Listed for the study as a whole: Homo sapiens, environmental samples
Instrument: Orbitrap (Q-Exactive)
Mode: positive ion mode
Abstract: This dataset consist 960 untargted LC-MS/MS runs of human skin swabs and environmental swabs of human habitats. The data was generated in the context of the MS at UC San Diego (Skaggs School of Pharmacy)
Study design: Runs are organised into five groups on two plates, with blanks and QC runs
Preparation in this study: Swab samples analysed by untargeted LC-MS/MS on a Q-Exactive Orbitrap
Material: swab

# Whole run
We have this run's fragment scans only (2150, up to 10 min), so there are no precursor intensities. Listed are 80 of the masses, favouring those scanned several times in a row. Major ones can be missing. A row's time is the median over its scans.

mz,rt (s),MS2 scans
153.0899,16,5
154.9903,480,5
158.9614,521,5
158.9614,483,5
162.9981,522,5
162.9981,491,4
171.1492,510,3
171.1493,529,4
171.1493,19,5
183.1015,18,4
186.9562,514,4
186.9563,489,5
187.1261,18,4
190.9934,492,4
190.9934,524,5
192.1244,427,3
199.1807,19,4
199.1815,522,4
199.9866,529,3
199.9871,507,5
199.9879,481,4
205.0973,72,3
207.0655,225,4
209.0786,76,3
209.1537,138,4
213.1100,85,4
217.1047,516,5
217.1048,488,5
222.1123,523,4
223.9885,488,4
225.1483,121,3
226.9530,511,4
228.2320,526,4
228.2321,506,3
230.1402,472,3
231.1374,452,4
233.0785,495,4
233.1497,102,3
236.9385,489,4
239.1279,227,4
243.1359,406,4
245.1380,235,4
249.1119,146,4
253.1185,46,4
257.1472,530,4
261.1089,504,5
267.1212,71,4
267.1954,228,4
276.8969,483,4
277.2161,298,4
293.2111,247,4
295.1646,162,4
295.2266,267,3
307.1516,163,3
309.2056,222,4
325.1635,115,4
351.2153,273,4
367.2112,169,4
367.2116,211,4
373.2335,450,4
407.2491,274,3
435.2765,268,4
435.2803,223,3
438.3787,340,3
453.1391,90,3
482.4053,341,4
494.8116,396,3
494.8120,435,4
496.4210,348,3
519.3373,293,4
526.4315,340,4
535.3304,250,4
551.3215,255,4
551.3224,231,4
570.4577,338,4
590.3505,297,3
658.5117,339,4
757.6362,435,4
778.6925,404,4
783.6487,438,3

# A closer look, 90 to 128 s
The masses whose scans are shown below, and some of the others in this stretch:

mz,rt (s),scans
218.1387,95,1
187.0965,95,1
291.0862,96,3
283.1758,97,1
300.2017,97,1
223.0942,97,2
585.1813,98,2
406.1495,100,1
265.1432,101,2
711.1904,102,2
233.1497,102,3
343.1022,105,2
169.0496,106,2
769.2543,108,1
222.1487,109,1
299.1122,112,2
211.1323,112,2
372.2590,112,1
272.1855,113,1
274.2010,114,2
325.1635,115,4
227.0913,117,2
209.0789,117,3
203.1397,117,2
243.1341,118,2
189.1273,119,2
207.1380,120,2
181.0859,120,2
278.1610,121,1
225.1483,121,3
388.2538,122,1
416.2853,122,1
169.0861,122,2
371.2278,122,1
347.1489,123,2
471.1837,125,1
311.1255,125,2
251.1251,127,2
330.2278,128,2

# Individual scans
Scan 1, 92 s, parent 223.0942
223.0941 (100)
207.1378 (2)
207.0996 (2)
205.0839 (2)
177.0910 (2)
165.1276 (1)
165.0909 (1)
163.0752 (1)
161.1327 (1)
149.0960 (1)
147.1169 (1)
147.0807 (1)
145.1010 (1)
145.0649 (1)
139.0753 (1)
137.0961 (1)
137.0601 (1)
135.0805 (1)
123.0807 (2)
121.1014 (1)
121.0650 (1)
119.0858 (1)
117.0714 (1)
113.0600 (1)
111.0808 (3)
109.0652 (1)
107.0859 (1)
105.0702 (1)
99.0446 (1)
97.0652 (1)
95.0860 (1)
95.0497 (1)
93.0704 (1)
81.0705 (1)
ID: Best ion formula, uncertain: C10H16NaO4+. (p = 0.69).
Fragment ions: 223.0941: precursor | 205.0839: C10H14NaO3+ (loss of H2O) | 165.0909: C10H13O2+ | 163.0752: C10H11O2+ | 149.0960: C10H13O+ | 147.0807: C10H11O+ | 145.0649: C10H9O+ | 139.0753: C8H11O2+ (loss of C2H5NaO2) | 137.0961: C9H13O+ (loss of CH3NaO3) | 137.0601: C8H9O2+ | 121.1014: C9H13+ | 121.0650: C8H9O+ | 119.0858: C9H11+ | 113.0600: C6H9O2+ | 111.0808: C7H11O+ | 109.0652: C7H9O+ | 107.0859: C8H11+ | 105.0702: C8H9+ | 99.0446: C5H7O2+ | 97.0652: C6H9O+ | 95.0860: C7H11+ | 95.0497: C6H7O+ | 93.0704: C7H9+ | 81.0705: C6H9+

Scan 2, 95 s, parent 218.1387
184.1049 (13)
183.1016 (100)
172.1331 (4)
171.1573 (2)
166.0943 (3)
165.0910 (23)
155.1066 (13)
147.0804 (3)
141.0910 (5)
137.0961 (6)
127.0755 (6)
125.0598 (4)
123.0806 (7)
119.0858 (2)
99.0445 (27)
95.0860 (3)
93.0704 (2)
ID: C10H20NO4+; most likely C10H16O4 as [M+NH4]+. No structure assigned. (p = 0.99).
Fragment ions: 183.1016: C10H15O3+ (loss of H2O + NH3) | 172.1331: C9H18NO2+ (loss of CH2O2) | 165.0910: C10H13O2+ (loss of 2 H2O + NH3) | 155.1066: C9H15O2+ (loss of CH5NO2) | 141.0910: C8H13O2+ (loss of C2H7NO2) | 137.0961: C9H13O+ | 127.0755: C7H11O2+ (loss of C3H9NO2) | 125.0598: C7H9O2+ | 99.0445: C5H7O2+
Structure candidates for C10H16O4 [M+NH4]+, most likely first: 6,9-dioxo-decanoic acid, CC(=O)CCC(=O)CCCCC(=O)O 18% | other 82%

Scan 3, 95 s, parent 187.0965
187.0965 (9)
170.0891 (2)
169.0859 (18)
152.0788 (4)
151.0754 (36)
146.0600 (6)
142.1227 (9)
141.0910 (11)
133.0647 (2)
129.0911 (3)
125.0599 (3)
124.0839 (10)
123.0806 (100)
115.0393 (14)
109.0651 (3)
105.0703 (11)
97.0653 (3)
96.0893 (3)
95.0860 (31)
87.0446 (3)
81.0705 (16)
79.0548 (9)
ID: Composition C9H15O4+; not identified further. (p = 1.00).
Fragment ions: 187.0965: precursor | 169.0859: C9H13O3+ (loss of H2O) | 151.0754: C9H11O2+ (loss of 2 H2O) | 141.0910: C8H13O2+ (loss of CH2O2) | 115.0393: C5H7O3+ (loss of C4H8O) | 105.0703: C8H9+ | 95.0860: C7H11+ (loss of C2H4O4) | 81.0705: C6H9+ | 79.0548: C6H7+

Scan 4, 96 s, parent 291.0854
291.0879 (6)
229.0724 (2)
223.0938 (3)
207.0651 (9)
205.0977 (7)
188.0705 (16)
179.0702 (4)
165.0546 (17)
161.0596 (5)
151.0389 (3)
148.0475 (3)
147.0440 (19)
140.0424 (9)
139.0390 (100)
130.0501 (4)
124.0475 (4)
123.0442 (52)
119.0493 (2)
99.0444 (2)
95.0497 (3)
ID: Neutral formula C15H14O6 ([M+H]+); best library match epicatechin, SMILES Oc1cc(O)c2c(c1)OC(c1ccc(O)c(O)c1)C(O)C2. Alternative with the same formula: 3`,4,4`,5,7-Pentahydroxyflavan (Oc1cc(O)c2c(c1)OC(c1ccc(O)c(O)c1)CC2O).
Fragment ions: 291.0879: precursor | 207.0651: C11H11O4+ (loss of C4H4O2) | 179.0702: C10H11O3+ | 165.0546: C9H9O3+ | 161.0596: C10H9O2+ | 151.0389: C8H7O3+ | 147.0440: C9H7O2+ | 139.0390: C7H7O3+ | 123.0442: C7H7O2+ | 119.0493: C8H7O+ | 95.0497: C6H7O+

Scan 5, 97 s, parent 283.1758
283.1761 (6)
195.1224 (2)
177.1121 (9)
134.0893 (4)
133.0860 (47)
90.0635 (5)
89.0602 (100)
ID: Putatively Hexaethylene glycol (C12H26O7, [M+H]+): C(CO)OCCOCCOCCOCCOCCO.
Fragment ions: 283.1761: precursor | 195.1224: C8H19O5+ (piece *OCCOCCOCCOCCO) | 177.1121: C8H17O4+ (piece *CCOCCOCCOCCO) | 133.0860: C6H13O3+ (piece *CCOCCOCCO) | 89.0602: C4H9O2+ (piece *CCOCCO)

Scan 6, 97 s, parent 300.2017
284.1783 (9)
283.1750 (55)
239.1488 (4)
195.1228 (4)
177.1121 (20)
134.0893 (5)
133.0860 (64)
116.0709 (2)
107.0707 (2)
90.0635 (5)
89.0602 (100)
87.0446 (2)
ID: Elutes with scan 5, and the two masses fit one molecule, C12H26O7, as [M+H]+ there and [M+NH4]+ here. C12H26O7, seen as [M+NH4]+; assigned to Hexaethylene glycol, OCCOCCOCCOCCOCCOCCO. (p = 0.94). Likely class: Organooxygen compounds.
Fragment ions: 283.1750: C12H27O7+ (loss of NH3) | 239.1488: C10H23O6+ (piece *OCCOCCOCCOCCOCCO) | 195.1228: C8H19O5+ (piece *OCCOCCOCCOCCO) | 133.0860: C6H13O3+ (piece *CCOCCOCCO) | 89.0602: C4H9O2+ (piece *CCOCCO)
Structure candidates for C12H26O7 [M+NH4]+, most likely first: Hexaethylene glycol, OCCOCCOCCOCCOCCOCCO 94% | other 6%

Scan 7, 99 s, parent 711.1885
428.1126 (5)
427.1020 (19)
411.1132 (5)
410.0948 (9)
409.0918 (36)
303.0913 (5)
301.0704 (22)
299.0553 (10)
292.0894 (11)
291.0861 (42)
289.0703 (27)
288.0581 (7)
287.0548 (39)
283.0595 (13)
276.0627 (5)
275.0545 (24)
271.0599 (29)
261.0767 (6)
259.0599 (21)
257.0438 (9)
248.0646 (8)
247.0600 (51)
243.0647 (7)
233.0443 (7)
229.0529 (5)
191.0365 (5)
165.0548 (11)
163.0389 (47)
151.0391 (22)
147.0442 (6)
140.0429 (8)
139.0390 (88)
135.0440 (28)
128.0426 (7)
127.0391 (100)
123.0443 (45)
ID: C35H35O16+; most likely C35H34O16 as [M+H]+. No structure assigned. (p = 0.98).
Fragment ions: 427.1020: C22H19O9+ | 411.1132: C15H23O13+ | 409.0918: C22H17O8+ | 303.0913: C9H19O11+ | 301.0704: C16H13O6+ | 299.0553: C16H11O6+ | 291.0861: C15H15O6+ | 289.0703: C15H13O6+ | 287.0548: C15H11O6+ | 283.0595: C16H11O5+ | 275.0545: C14H11O6+ | 271.0599: C15H11O5+ | 261.0767: C14H13O5+ | 259.0599: C14H11O5+ | 257.0438: C14H9O5+ | 247.0600: C13H11O5+ | 243.0647: C14H11O4+ | 233.0443: C12H9O5+ | 165.0548: C9H9O3+ | 163.0389: C9H7O3+ | 151.0391: C8H7O3+ | 147.0442: C9H7O2+ | 139.0390: C7H7O3+ | 135.0440: C8H7O2+ | 127.0391: C6H7O3+ | 123.0443: C7H7O2+
Structure candidates for C35H34O16 [M+H]+, most likely first: Oc1cc(O)c2c(c1)OC(c1ccc(O)c(O)c1)C(OC1OCC(O)C(O)C1O)C2c1c(O)cc(O)c2c1OC(c1ccc(O)c(O)c1)C(O)C2 (in silico) 16% | Oc1cc(O)c2c(c1)OC(c1ccc(O)c(O)c1)C(O)C2c1c(OC2OCC(O)C(O)C2O)cc(O)c2c1OC(c1ccc(O)c(O)c1)C(O)C2 6% | other 78%

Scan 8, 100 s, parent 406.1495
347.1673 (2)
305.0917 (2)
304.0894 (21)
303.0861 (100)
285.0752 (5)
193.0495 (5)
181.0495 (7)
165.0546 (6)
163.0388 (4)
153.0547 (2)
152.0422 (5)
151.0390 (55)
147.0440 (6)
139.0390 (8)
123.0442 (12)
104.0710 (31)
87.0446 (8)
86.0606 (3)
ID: C20H24NO8+; most likely C20H23NO8 as [M+H]+. No structure assigned. (p = 0.95). Likely class: Flavonoids.
Fragment ions: 303.0861: C16H15O6+ | 285.0752: C16H13O5+ | 193.0495: C10H9O4+ | 181.0495: C9H9O4+ | 165.0546: C9H9O3+ | 151.0390: C8H7O3+ | 147.0440: C9H7O2+ | 139.0390: C7H7O3+ | 123.0442: C7H7O2+ | 104.0710: C4H10NO2+ | 87.0446: C4H7O2+
Structure candidates for C20H23NO8 [M+H]+, most likely first: O=C(O)CCCNCc1c(O)cc(O)c2c1OC(c1ccc(O)c(O)c1)C(O)C2 (in silico) 20% | other 80%

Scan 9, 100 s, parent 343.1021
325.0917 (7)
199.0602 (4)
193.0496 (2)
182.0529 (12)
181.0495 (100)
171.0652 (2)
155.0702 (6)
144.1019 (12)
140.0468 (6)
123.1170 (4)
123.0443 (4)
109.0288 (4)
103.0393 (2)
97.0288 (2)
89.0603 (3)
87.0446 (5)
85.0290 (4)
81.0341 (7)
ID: Composition C15H19O9+; not identified further. (p = 0.95).
Fragment ions: 325.0917: C15H17O8+ (loss of H2O) | 181.0495: C9H9O4+ | 155.0702: C8H11O3+ | 109.0288: C6H5O2+ | 87.0446: C4H7O2+ | 85.0290: C4H5O2+ | 81.0341: C5H5O+

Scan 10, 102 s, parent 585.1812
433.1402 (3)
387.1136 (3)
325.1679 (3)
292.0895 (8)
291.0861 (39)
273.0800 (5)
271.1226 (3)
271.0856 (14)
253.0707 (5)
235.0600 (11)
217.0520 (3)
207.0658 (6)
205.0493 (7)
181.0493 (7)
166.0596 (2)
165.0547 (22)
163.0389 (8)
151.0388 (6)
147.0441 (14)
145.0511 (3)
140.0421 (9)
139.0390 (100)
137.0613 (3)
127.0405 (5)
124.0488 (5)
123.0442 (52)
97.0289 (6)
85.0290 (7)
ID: C26H33O15+; most likely C26H32O15 as [M+H]+. No structure assigned. (p = 0.98).
Fragment ions: 291.0861: C15H15O6+ | 253.0707: C12H13O6+ | 235.0600: C12H11O5+ | 207.0658: C11H11O4+ | 205.0493: C11H9O4+ | 181.0493: C9H9O4+ | 165.0547: C9H9O3+ | 163.0389: C9H7O3+ | 151.0388: C8H7O3+ | 147.0441: C9H7O2+ | 139.0390: C7H7O3+ | 123.0442: C7H7O2+ | 97.0289: C5H5O2+ | 85.0290: C4H5O2+

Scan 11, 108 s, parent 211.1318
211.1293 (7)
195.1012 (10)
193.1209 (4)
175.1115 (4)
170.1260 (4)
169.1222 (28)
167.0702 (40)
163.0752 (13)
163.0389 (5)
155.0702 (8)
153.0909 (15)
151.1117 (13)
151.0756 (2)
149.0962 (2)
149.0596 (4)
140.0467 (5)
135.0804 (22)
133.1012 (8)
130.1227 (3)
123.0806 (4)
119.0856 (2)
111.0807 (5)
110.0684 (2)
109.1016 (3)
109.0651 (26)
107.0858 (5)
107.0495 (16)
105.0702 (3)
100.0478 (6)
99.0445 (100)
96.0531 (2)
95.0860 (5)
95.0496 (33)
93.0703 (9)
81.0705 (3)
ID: C12H19O3+; most likely C12H18O3 as [M+H]+. No structure assigned. (p = 0.96).
Fragment ions: 195.1012: C11H15O3+ (loss of CH4) | 169.1222: C10H17O2+ (loss of C2H2O) | 167.0702: C9H11O3+ (loss of C3H8) | 163.0752: C10H11O2+ | 155.0702: C8H11O3+ (loss of C4H8) | 153.0909: C9H13O2+ (loss of C3H6O) | 151.1117: C10H15O+ (loss of C2H4O2) | 149.0596: C9H9O2+ | 133.1012: C10H13+ (loss of C2H6O3) | 111.0807: C7H11O+ | 109.0651: C7H9O+ | 107.0858: C8H11+ | 107.0495: C7H7O+ | 99.0445: C5H7O2+ | 95.0860: C7H11+ | 95.0496: C6H7O+ | 93.0703: C7H9+

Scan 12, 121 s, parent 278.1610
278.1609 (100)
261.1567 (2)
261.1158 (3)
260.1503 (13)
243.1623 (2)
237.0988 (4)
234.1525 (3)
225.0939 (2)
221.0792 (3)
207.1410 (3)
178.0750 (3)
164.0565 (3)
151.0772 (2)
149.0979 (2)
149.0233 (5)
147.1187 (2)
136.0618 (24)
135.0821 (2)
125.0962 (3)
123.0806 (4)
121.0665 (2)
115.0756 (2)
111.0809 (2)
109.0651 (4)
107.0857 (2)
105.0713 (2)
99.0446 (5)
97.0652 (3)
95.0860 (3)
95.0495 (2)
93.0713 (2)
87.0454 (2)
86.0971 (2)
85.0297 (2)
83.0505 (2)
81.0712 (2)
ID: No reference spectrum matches. Formula candidates: C13H20N5O2+, score 0.67. Top candidate: [M+H]+ of C13H19N5O2. If C13H20N5O2+: peaks explained: 260.1503 C13H18N5O+, 164.0565 C6H6N5O+, 136.0618 C5H6N5+, 115.0756 C6H11O2+, 111.0809 C7H11O+, 109.0651 C7H9O+, 107.0857 C8H11+, 99.0446 C5H7O2+, 97.0652 C6H9O+, 95.0860 C7H11+, 95.0495 C6H7O+, 86.0971 C5H12N+. Precursor loses H2O to 260.1503.

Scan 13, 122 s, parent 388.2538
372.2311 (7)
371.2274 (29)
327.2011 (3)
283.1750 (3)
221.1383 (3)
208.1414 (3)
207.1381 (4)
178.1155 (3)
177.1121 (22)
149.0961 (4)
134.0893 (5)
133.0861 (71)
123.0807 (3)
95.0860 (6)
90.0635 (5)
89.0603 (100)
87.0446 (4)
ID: [M+NH4]+ of C16H34O9, probably Octaethylene glycol, OCCOCCOCCOCCOCCOCCOCCOCCO. (p = 0.89). Likely class: Organooxygen compounds.
Fragment ions: 371.2274: C16H35O9+ (loss of NH3) | 207.1381: C13H19O2+ | 177.1121: C8H17O4+ (piece *CCOCCOCCOCCO) | 133.0861: C6H13O3+ (piece *CCOCCOCCO) | 95.0860: C7H11+ | 89.0603: C4H9O2+ (piece *CCOCCO) | 87.0446: C4H7O2+
Structure candidates for C16H34O9 [M+NH4]+, most likely first: Octaethylene glycol, OCCOCCOCCOCCOCCOCCOCCOCCO 89% | other 11%

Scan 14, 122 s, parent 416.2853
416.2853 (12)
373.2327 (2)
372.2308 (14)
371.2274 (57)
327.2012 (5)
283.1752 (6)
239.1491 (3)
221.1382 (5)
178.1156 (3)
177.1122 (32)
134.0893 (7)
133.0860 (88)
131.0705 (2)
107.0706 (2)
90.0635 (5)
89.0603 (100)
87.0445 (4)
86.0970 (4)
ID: C18H42NO9+; most likely C18H38O9 as [M+NH4]+. No structure assigned. (p = 0.84). Likely class: Organooxygen compounds.
Fragment ions: 416.2853: precursor | 371.2274: C16H35O9+ (loss of C2H7N) | 327.2012: C14H31O8+ (loss of C4H11NO) | 283.1752: C12H27O7+ | 221.1382: C10H21O5+ | 177.1122: C8H17O4+ | 133.0860: C6H13O3+ | 89.0603: C4H9O2+
Structure candidates for C18H38O9 [M+NH4]+, most likely first: 3,6,9,12,15,18,21,24-octaoxahexacosan-1-ol, CCOCCOCCOCCOCCOCCOCCOCCOCCO 41% | other 59%

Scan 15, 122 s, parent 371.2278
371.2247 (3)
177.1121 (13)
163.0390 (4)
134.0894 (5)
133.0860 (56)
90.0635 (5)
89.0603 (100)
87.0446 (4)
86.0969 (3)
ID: Comes out with scan 13, and together they fit one molecule, C16H34O9, as [M+NH4]+ there and [M+H]+ here. C16H34O9, seen as [M+H]+; assigned to Octaethylene glycol, OCCOCCOCCOCCOCCOCCOCCOCCO. (p = 0.92). Likely class: Organooxygen compounds.
Fragment ions: 371.2247: precursor | 177.1121: C8H17O4+ (piece *CCOCCOCCOCCO) | 163.0390: C9H7O3+ | 133.0860: C6H13O3+ (piece *CCOCCOCCO) | 89.0603: C4H9O2+ (piece *CCOCCO) | 87.0446: C4H7O2+
Structure candidates for C16H34O9 [M+H]+, most likely first: Octaethylene glycol, OCCOCCOCCOCCOCCOCCOCCOCCO 92% | other 8%

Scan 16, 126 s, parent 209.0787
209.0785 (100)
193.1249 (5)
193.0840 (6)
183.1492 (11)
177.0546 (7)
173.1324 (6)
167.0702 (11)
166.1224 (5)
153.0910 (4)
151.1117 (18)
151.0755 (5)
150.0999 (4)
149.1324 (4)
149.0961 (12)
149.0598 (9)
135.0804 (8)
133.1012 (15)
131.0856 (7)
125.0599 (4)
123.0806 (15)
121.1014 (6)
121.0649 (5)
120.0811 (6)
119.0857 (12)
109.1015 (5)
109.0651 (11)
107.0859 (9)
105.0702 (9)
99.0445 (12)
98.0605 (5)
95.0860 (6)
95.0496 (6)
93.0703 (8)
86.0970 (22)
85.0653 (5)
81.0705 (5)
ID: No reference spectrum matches. Formula: undetermined. Fragments with one fitting formula: 125.0599 C7H9O2+, 109.1015 C8H13+, 109.0651 C7H9O+, 107.0859 C8H11+, 99.0445 C5H7O2+, 98.0605 C5H8NO+, 95.0860 C7H11+, 95.0496 C6H7O+, 93.0703 C7H9+, 85.0653 C5H9O+, 81.0705 C6H9+.

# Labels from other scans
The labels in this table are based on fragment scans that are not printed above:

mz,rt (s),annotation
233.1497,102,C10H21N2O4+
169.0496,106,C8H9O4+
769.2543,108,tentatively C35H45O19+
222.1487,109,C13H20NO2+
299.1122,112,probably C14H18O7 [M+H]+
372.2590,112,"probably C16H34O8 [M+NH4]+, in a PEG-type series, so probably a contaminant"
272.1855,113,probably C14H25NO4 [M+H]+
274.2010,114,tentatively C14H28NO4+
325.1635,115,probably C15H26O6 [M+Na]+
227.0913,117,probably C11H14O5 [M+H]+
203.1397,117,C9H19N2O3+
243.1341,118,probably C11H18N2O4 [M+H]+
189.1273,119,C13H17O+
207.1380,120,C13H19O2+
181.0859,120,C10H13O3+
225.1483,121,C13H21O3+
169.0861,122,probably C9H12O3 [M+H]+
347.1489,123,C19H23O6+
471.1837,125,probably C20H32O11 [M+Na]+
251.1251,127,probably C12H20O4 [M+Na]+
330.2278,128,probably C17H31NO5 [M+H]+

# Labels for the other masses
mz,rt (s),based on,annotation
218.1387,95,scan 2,probably C10H16O4 [M+NH4]+
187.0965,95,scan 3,C9H15O4+
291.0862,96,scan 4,"putatively epicatechin or an isomer, C15H14O6 [M+H]+"
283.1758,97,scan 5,"putatively Hexaethylene glycol, C12H26O7 [M+H]+, usually a lab contaminant"
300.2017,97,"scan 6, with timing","probably [M+NH4]+ of the molecule that gives 283.1758 (putatively Hexaethylene glycol), usually a lab contaminant"
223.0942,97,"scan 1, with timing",probably [M+Na]+ of the molecule that gives 218.1387 (C10H16O4)
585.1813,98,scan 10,probably C26H32O15 [M+H]+
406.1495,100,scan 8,probably C20H23NO8 [M+H]+
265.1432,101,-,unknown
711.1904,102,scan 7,probably C35H34O16 [M+H]+
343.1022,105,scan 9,C15H19O9+
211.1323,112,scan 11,probably C12H18O3 [M+H]+
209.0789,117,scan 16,unknown
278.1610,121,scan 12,unknown
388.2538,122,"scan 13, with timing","probably [M+NH4]+ of the molecule that gives 371.2278 (Octaethylene glycol), usually a lab contaminant"
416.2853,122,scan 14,"probably C18H38O9 [M+NH4]+, in a PEG-type series, so probably a contaminant"
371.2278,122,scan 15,"Octaethylene glycol, C16H34O9 [M+H]+, usually a lab contaminant"
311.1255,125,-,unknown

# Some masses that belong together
- At 95 s, 2 masses probably come from one molecule, C10H16O4: 218.1387 [M+NH4]+ and 223.0942 [M+Na]+.
- At 97 s, 2 masses probably come from one molecule, putatively Hexaethylene glycol (C12H26O7), usually a lab contaminant: 283.1758 [M+H]+ and 300.2017 [M+NH4]+.
- At 122 s, 2 masses probably come from one molecule, Octaethylene glycol (C16H34O9), usually a lab contaminant: 371.2278 [M+H]+ and 388.2538 [M+NH4]+.